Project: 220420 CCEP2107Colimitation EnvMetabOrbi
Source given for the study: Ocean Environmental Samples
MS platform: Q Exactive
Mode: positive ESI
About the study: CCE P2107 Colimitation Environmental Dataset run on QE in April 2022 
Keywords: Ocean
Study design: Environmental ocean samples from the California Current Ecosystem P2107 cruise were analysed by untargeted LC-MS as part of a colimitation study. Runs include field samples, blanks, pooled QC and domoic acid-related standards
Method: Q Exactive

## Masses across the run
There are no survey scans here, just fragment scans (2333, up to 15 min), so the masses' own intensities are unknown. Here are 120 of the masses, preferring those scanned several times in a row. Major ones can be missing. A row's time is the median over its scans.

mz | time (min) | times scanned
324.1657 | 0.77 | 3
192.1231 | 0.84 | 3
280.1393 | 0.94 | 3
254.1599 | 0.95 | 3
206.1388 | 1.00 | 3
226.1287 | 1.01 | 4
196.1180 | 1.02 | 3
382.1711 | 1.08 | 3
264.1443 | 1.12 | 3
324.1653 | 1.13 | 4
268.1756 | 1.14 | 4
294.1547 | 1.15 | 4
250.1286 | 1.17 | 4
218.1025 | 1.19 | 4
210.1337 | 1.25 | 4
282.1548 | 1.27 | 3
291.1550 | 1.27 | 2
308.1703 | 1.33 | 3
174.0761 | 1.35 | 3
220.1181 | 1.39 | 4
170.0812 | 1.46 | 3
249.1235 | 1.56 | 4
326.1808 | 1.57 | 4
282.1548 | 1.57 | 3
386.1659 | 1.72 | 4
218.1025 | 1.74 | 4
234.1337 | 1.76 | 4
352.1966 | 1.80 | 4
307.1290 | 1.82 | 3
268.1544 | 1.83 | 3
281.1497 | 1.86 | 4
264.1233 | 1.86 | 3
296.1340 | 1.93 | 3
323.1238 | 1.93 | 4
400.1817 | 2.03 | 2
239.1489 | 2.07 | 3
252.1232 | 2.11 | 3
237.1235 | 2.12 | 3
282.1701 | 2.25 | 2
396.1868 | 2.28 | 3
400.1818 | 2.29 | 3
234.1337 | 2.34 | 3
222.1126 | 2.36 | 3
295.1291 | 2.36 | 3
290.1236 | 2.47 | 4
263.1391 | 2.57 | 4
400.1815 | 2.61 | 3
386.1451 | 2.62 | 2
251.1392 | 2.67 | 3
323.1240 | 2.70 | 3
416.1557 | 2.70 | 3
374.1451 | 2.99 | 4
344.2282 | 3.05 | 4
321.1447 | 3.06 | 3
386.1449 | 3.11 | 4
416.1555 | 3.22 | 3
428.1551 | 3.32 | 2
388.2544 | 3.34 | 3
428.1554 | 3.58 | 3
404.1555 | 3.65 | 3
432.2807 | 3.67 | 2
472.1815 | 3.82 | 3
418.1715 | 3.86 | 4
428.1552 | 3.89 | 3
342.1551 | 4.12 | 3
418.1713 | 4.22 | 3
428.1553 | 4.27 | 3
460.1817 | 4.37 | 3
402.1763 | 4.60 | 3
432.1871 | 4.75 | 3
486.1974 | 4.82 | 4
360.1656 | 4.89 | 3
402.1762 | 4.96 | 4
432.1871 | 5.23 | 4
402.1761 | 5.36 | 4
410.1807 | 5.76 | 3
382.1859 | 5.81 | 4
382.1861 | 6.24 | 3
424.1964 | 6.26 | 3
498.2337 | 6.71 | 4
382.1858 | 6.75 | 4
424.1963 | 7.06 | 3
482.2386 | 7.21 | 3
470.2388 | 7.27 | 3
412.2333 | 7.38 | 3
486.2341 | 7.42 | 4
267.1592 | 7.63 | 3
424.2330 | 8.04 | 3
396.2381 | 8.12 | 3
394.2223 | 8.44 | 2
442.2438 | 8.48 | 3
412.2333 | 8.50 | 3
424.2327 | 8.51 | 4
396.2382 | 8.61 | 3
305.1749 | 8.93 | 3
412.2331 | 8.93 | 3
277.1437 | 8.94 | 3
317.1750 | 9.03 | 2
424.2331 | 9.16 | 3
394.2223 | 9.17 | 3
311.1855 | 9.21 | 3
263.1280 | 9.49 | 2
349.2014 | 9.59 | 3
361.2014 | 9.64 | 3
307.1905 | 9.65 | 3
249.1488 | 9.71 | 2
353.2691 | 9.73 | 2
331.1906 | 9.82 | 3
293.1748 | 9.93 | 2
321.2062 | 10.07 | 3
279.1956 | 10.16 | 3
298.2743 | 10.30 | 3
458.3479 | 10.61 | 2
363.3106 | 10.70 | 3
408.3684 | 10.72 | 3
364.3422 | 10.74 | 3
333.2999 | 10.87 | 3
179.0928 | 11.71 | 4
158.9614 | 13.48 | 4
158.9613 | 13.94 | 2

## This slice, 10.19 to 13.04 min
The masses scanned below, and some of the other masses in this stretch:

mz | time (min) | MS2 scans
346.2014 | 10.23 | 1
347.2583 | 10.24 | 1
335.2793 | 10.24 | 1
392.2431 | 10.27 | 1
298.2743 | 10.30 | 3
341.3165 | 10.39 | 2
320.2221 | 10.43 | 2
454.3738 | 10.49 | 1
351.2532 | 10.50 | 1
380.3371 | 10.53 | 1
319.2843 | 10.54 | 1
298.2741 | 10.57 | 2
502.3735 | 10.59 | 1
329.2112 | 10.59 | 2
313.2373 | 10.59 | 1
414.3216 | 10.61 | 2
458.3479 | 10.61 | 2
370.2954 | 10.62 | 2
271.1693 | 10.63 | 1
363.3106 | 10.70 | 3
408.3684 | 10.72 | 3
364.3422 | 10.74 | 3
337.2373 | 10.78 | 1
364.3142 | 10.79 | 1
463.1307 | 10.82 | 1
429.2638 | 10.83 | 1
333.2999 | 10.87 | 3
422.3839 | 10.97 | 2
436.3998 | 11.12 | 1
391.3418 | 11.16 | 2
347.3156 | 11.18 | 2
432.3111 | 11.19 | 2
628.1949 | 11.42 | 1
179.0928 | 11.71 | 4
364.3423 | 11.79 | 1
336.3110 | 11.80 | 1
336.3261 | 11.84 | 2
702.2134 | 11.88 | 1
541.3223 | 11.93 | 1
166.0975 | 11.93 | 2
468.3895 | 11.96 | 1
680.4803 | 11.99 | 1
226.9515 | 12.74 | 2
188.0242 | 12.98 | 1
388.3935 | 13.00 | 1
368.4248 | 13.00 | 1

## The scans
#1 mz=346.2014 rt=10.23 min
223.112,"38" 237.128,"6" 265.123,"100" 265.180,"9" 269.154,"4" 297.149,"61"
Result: C20H28NO4+; most likely C20H24O4 as [M+NH4]+. No structure assigned. Estimated probability 0.88.
Fragment ions: 237.128 C17H17O+; 265.123 C18H17O2+; 265.180 C16H25O3+ (loss of C4H3NO); 269.154 C18H21O2+ (loss of C2H7NO2); 297.149 C19H21O3+

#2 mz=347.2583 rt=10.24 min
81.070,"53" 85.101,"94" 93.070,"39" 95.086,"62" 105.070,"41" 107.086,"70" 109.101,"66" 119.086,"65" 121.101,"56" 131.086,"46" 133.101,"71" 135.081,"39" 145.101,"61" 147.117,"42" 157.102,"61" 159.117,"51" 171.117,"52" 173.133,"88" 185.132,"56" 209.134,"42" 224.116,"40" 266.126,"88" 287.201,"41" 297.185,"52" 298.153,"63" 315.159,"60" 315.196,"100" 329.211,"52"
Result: Ion formula C22H35O3+; adduct and structure open. Estimated probability 0.99.
Fragment ions: 81.070 C6H9+; 85.101 C6H13+; 93.070 C7H9+; 95.086 C7H11+; 105.070 C8H9+; 107.086 C8H11+; 109.101 C8H13+; 119.086 C9H11+; 121.101 C9H13+; 131.086 C10H11+; 133.101 C10H13+; 135.081 C9H11O+; 145.101 C11H13+; 147.117 C11H15+; 157.102 C12H13+ (loss of C10H22O3); 159.117 C12H15+ (loss of C10H20O3); 171.117 C13H15+ (loss of C9H20O3); 173.133 C13H17+ (loss of C9H18O3); 185.132 C14H17+ (loss of C8H18O3); 287.201 C19H27O2+ (loss of C3H8O)

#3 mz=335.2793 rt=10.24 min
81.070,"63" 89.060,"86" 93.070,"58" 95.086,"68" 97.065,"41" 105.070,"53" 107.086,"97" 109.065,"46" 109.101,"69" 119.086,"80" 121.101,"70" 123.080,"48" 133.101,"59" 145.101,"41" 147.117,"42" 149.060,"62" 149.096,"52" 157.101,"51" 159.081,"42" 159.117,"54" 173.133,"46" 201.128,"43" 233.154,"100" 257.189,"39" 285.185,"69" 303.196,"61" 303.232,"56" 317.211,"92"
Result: C18H39O5+; most likely C18H38O5 as [M+H]+. No structure assigned. Estimated probability 0.92. Likely class: Organooxygen compounds. This scan alone may not settle the call.
Fragment ions: 81.070 C6H9+; 93.070 C7H9+; 95.086 C7H11+; 97.065 C6H9O+; 105.070 C8H9+; 107.086 C8H11+; 109.065 C7H9O+; 109.101 C8H13+; 119.086 C9H11+; 121.101 C9H13+; 123.080 C8H11O+; 133.101 C10H13+; 145.101 C11H13+; 147.117 C11H15+; 149.096 C10H13O+; 159.117 C12H15+; 173.133 C13H17+

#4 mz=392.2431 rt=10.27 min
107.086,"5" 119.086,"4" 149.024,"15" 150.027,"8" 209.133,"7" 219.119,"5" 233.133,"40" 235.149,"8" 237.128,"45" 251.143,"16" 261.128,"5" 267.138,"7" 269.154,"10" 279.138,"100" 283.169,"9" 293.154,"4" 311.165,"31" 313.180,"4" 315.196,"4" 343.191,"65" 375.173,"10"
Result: C22H34NO5+; most likely C22H30O5 as [M+NH4]+. No structure assigned. Estimated probability 0.89.
Fragment ions: 107.086 C8H11+; 119.086 C9H11+; 149.024 C8H5O3+; 209.133 C16H17+; 261.128 C19H17O+; 279.138 C19H19O2+; 283.169 C19H23O2+; 293.154 C20H21O2+; 311.165 C20H23O3+; 313.180 C20H25O3+; 315.196 C20H27O3+ (loss of C2H7NO2); 343.191 C21H27O4+

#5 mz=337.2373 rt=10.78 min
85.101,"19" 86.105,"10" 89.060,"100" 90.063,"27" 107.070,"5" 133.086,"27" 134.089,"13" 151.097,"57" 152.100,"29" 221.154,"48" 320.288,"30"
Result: C20H33O4+; most likely C20H32O4 as [M+H]+. No structure assigned. Estimated probability 0.84.
Fragment ions: 85.101 C6H13+; 107.070 C4H11O3+; 151.097 C6H15O4+ (loss of C14H18); 221.154 C14H21O2+ (loss of C6H12O2)

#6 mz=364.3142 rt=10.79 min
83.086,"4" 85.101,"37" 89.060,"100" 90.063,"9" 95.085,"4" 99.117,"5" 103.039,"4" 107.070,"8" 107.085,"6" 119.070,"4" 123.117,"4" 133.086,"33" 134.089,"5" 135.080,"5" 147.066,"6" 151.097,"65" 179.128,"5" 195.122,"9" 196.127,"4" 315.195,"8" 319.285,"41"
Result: [M+H]+ of C20H42O5; a weak lead is 3,6,9,12-Tetraoxatetracosan-1-ol, CCCCCCCCCCCCOCCOCCOCCOCCO or something close to it. The selected precursor is its M+1 isotope peak. Estimated probability 0.55.

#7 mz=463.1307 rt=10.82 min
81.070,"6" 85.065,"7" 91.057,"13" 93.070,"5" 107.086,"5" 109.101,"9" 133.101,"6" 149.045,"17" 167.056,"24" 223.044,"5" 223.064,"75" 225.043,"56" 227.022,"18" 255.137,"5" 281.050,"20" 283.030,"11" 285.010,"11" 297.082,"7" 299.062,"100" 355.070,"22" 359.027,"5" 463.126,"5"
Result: By mass alone: 149.045 C5H9O5+, 133.101 C10H13+, 109.101 C8H13+, 107.086 C8H11+, 85.065 C5H9O+, 81.070 C6H9+. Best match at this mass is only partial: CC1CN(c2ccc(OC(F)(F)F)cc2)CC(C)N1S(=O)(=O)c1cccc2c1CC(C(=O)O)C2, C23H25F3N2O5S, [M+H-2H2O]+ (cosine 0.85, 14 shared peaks).

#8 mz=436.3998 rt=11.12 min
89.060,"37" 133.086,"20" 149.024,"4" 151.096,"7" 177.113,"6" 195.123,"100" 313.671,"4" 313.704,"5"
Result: [M+NH4]+ of C24H50O5; a weak lead is 2-[2-[2-(2-hexadecoxyethoxy)ethoxy]ethoxy]ethanol, CCCCCCCCCCCCCCCCOCCOCCOCCOCCO or something close to it. Estimated probability 0.52.
Fragment ions: 151.096 C6H15O4+; 195.123 C8H19O5+

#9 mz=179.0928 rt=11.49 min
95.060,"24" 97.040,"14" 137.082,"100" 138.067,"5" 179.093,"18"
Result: Ion formula C8H11N4O+; adduct and structure open. Estimated probability 1.00.
Fragment ions: 95.060 C5H7N2+ (loss of C3H4N2O); 97.040 C4H5N2O+ (loss of C4H6N2); 137.082 C6H9N4+ (loss of C2H2O); 138.067 C6H8N3O+ (loss of C2H3N); 179.093 C8H11N4O+ precursor

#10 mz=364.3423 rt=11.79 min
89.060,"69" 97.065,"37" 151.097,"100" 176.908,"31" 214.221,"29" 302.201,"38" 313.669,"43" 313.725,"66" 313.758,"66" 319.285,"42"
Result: Best ion formula, uncertain: C20H46NO4+.

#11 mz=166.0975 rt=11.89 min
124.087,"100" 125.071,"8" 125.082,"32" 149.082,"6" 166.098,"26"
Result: C8H12N3O+; most likely C8H11N3O as [M+H]+. No structure assigned. Estimated probability 0.88.
Fragment ions: 124.087 C6H10N3+ (loss of C2H2O); 125.071 C6H9N2O+ (loss of C2H3N); 166.098 C8H12N3O+ precursor
Candidates for C8H11N3O [M+H]+, with the chance of each: N-(2,5-dimethylpyrimidin-4-yl)acetamide, CC(=O)Nc1nc(C)ncc1C (in silico): 9%; CC(=O)Nc1cnc(C)nc1C (in silico): 4%; CC(=O)Nc1nc(C)cnc1C (in silico): 4%; not listed: 83%

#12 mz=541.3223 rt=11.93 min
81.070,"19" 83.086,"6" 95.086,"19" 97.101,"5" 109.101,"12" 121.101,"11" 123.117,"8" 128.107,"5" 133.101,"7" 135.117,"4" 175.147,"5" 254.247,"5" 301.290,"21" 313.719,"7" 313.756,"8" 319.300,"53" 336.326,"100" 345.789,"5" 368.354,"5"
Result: By mass alone: 133.101 C10H13+, 128.107 C7H14NO+, 123.117 C9H15+, 121.101 C9H13+, 109.101 C8H13+, 97.101 C7H13+, 95.086 C7H11+, 83.086 C6H11+, 81.070 C6H9+.

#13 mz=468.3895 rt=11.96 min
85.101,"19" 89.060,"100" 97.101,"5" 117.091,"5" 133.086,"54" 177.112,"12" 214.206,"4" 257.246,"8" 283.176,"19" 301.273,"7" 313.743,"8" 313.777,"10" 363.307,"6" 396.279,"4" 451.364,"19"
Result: C24H54NO7+; most likely C24H50O7 as [M+NH4]+. No structure assigned. Estimated probability 0.81. Likely class: Organooxygen compounds.
Fragment ions: 85.101 C6H13+; 97.101 C7H13+; 117.091 C6H13O2+; 283.176 C12H27O7+ (loss of C12H27N); 451.364 C24H51O7+ (loss of NH3)
Candidates for C24H50O7 [M+NH4]+, with the chance of each: Hexaethylene glycol monododecyl ether, CCCCCCCCCCCCOCCOCCOCCOCCOCCOCCO: 20%; CCCCCCCCCCC(C)OCCOCCOCCOCCOCCOCCO (in silico): 5%; not listed: 75%

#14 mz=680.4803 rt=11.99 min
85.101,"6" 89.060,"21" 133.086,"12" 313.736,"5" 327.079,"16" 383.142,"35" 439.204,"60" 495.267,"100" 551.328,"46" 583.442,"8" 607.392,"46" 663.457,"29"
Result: Likely Tris(2,4-di-tert-butylphenyl)phosphate, CC(C)(C)c1ccc(OP(=O)(Oc2ccc(C(C)(C)C)cc2C(C)(C)C)Oc2ccc(C(C)(C)C)cc2C(C)(C)C)c(C(C)(C)C)c1 (C42H63O4P, [M+NH4]+). Estimated probability 0.82. Likely class: Organic phosphoric acids and derivatives.
Fragment ions: 85.101 C6H13+; 327.079 C18H16O4P+; 383.142 C22H24O4P+; 439.204 C26H32O4P+; 495.267 C30H40O4P+ (loss of C12H27N); 551.328 C34H48O4P+ (loss of C8H19N); 607.392 C38H56O4P+ (loss of C4H11N)
Candidates for C42H63O4P [M+NH4]+, with the chance of each: Tris(2,4-di-tert-butylphenyl)phosphate, CC(C)(C)c1ccc(OP(=O)(Oc2ccc(C(C)(C)C)cc2C(C)(C)C)Oc2ccc(C(C)(C)C)cc2C(C)(C)C)c(C(C)(C)C)c1: 82%; not listed: 18%

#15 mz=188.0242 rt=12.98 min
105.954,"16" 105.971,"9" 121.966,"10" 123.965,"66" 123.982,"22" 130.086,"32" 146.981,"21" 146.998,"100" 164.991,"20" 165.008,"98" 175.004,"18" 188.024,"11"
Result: Likely iron adduct ion: FeC5H12N2O2+. Estimated probability 0.81.

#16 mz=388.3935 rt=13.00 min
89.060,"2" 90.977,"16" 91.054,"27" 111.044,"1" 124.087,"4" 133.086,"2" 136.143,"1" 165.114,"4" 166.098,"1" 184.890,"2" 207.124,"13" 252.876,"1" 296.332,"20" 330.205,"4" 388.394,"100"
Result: [M]+ of C27H50N; probably N-Benzyldimethylstearyl ammonium, CCCCCCCCCCCCCCCCCC[N+](C)(C)Cc1ccccc1 or a near isomer. This scan alone may not settle the call. Estimated probability 0.89.
Fragment ions: 91.054 C7H7+; 296.332 C20H42N+ (loss of C7H8); 388.394 C27H50N+ precursor

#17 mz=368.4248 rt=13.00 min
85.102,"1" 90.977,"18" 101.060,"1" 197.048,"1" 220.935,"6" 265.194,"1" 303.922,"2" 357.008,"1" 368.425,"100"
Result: By mass alone: 101.060 C5H9O2+, 85.102 C6H13+.

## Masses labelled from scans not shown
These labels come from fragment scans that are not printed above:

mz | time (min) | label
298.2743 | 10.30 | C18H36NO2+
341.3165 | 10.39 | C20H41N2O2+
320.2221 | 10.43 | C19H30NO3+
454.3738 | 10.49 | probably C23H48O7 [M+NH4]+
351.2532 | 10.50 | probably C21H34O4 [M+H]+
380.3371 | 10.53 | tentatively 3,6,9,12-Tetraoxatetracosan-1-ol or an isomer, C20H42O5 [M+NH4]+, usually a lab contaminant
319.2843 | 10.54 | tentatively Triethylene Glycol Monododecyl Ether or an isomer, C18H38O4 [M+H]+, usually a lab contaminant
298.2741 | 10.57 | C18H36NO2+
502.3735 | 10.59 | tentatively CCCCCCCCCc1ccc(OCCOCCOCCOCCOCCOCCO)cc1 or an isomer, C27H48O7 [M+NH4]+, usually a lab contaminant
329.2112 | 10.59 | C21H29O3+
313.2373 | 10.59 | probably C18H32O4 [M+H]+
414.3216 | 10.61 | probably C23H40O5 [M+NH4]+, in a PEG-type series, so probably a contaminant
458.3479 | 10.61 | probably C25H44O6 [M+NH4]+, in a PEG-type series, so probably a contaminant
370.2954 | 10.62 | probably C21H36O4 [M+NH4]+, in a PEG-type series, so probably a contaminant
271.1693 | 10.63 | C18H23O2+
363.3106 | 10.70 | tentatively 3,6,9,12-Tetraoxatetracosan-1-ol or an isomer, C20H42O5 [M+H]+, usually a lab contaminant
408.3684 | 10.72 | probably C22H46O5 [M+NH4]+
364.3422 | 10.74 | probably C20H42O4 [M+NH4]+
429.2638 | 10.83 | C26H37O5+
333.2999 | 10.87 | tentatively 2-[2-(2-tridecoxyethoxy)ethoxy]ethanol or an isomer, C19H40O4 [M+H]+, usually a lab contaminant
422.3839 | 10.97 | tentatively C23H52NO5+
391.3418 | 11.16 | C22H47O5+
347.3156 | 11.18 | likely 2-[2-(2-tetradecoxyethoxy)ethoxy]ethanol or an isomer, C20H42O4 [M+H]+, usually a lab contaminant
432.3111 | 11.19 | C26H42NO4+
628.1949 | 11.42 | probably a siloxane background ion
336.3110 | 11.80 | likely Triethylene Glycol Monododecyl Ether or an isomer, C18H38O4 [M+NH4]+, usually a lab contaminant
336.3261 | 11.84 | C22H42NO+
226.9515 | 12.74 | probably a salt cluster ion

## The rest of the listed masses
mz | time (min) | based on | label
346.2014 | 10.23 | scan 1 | probably C20H24O4 [M+NH4]+
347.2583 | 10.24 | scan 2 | C22H35O3+
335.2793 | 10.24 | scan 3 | probably C18H38O5 [M+H]+
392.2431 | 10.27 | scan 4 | probably C22H30O5 [M+NH4]+
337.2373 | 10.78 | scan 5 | probably C20H32O4 [M+H]+
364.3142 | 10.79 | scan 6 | perhaps an isotope peak of C20H43O5+
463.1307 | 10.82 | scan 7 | unknown
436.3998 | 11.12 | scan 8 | tentatively 2-[2-[2-(2-hexadecoxyethoxy)ethoxy]ethoxy]ethanol or an isomer, C24H50O5 [M+NH4]+, usually a lab contaminant
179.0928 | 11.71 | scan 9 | C8H11N4O+
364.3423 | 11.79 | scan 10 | tentatively C20H46NO4+
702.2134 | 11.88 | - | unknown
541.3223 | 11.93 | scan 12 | unknown
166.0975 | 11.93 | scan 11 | probably C8H11N3O [M+H]+
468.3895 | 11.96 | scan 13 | probably C24H50O7 [M+NH4]+
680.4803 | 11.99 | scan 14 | likely Tris(2,4-di-tert-butylphenyl)phosphate, C42H63O4P [M+NH4]+, usually a lab contaminant
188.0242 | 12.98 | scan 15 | probably an iron adduct ion
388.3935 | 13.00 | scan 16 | likely N-Benzyldimethylstearyl ammonium or an isomer, C27H50N [M]+, usually a lab contaminant
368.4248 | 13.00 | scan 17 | unknown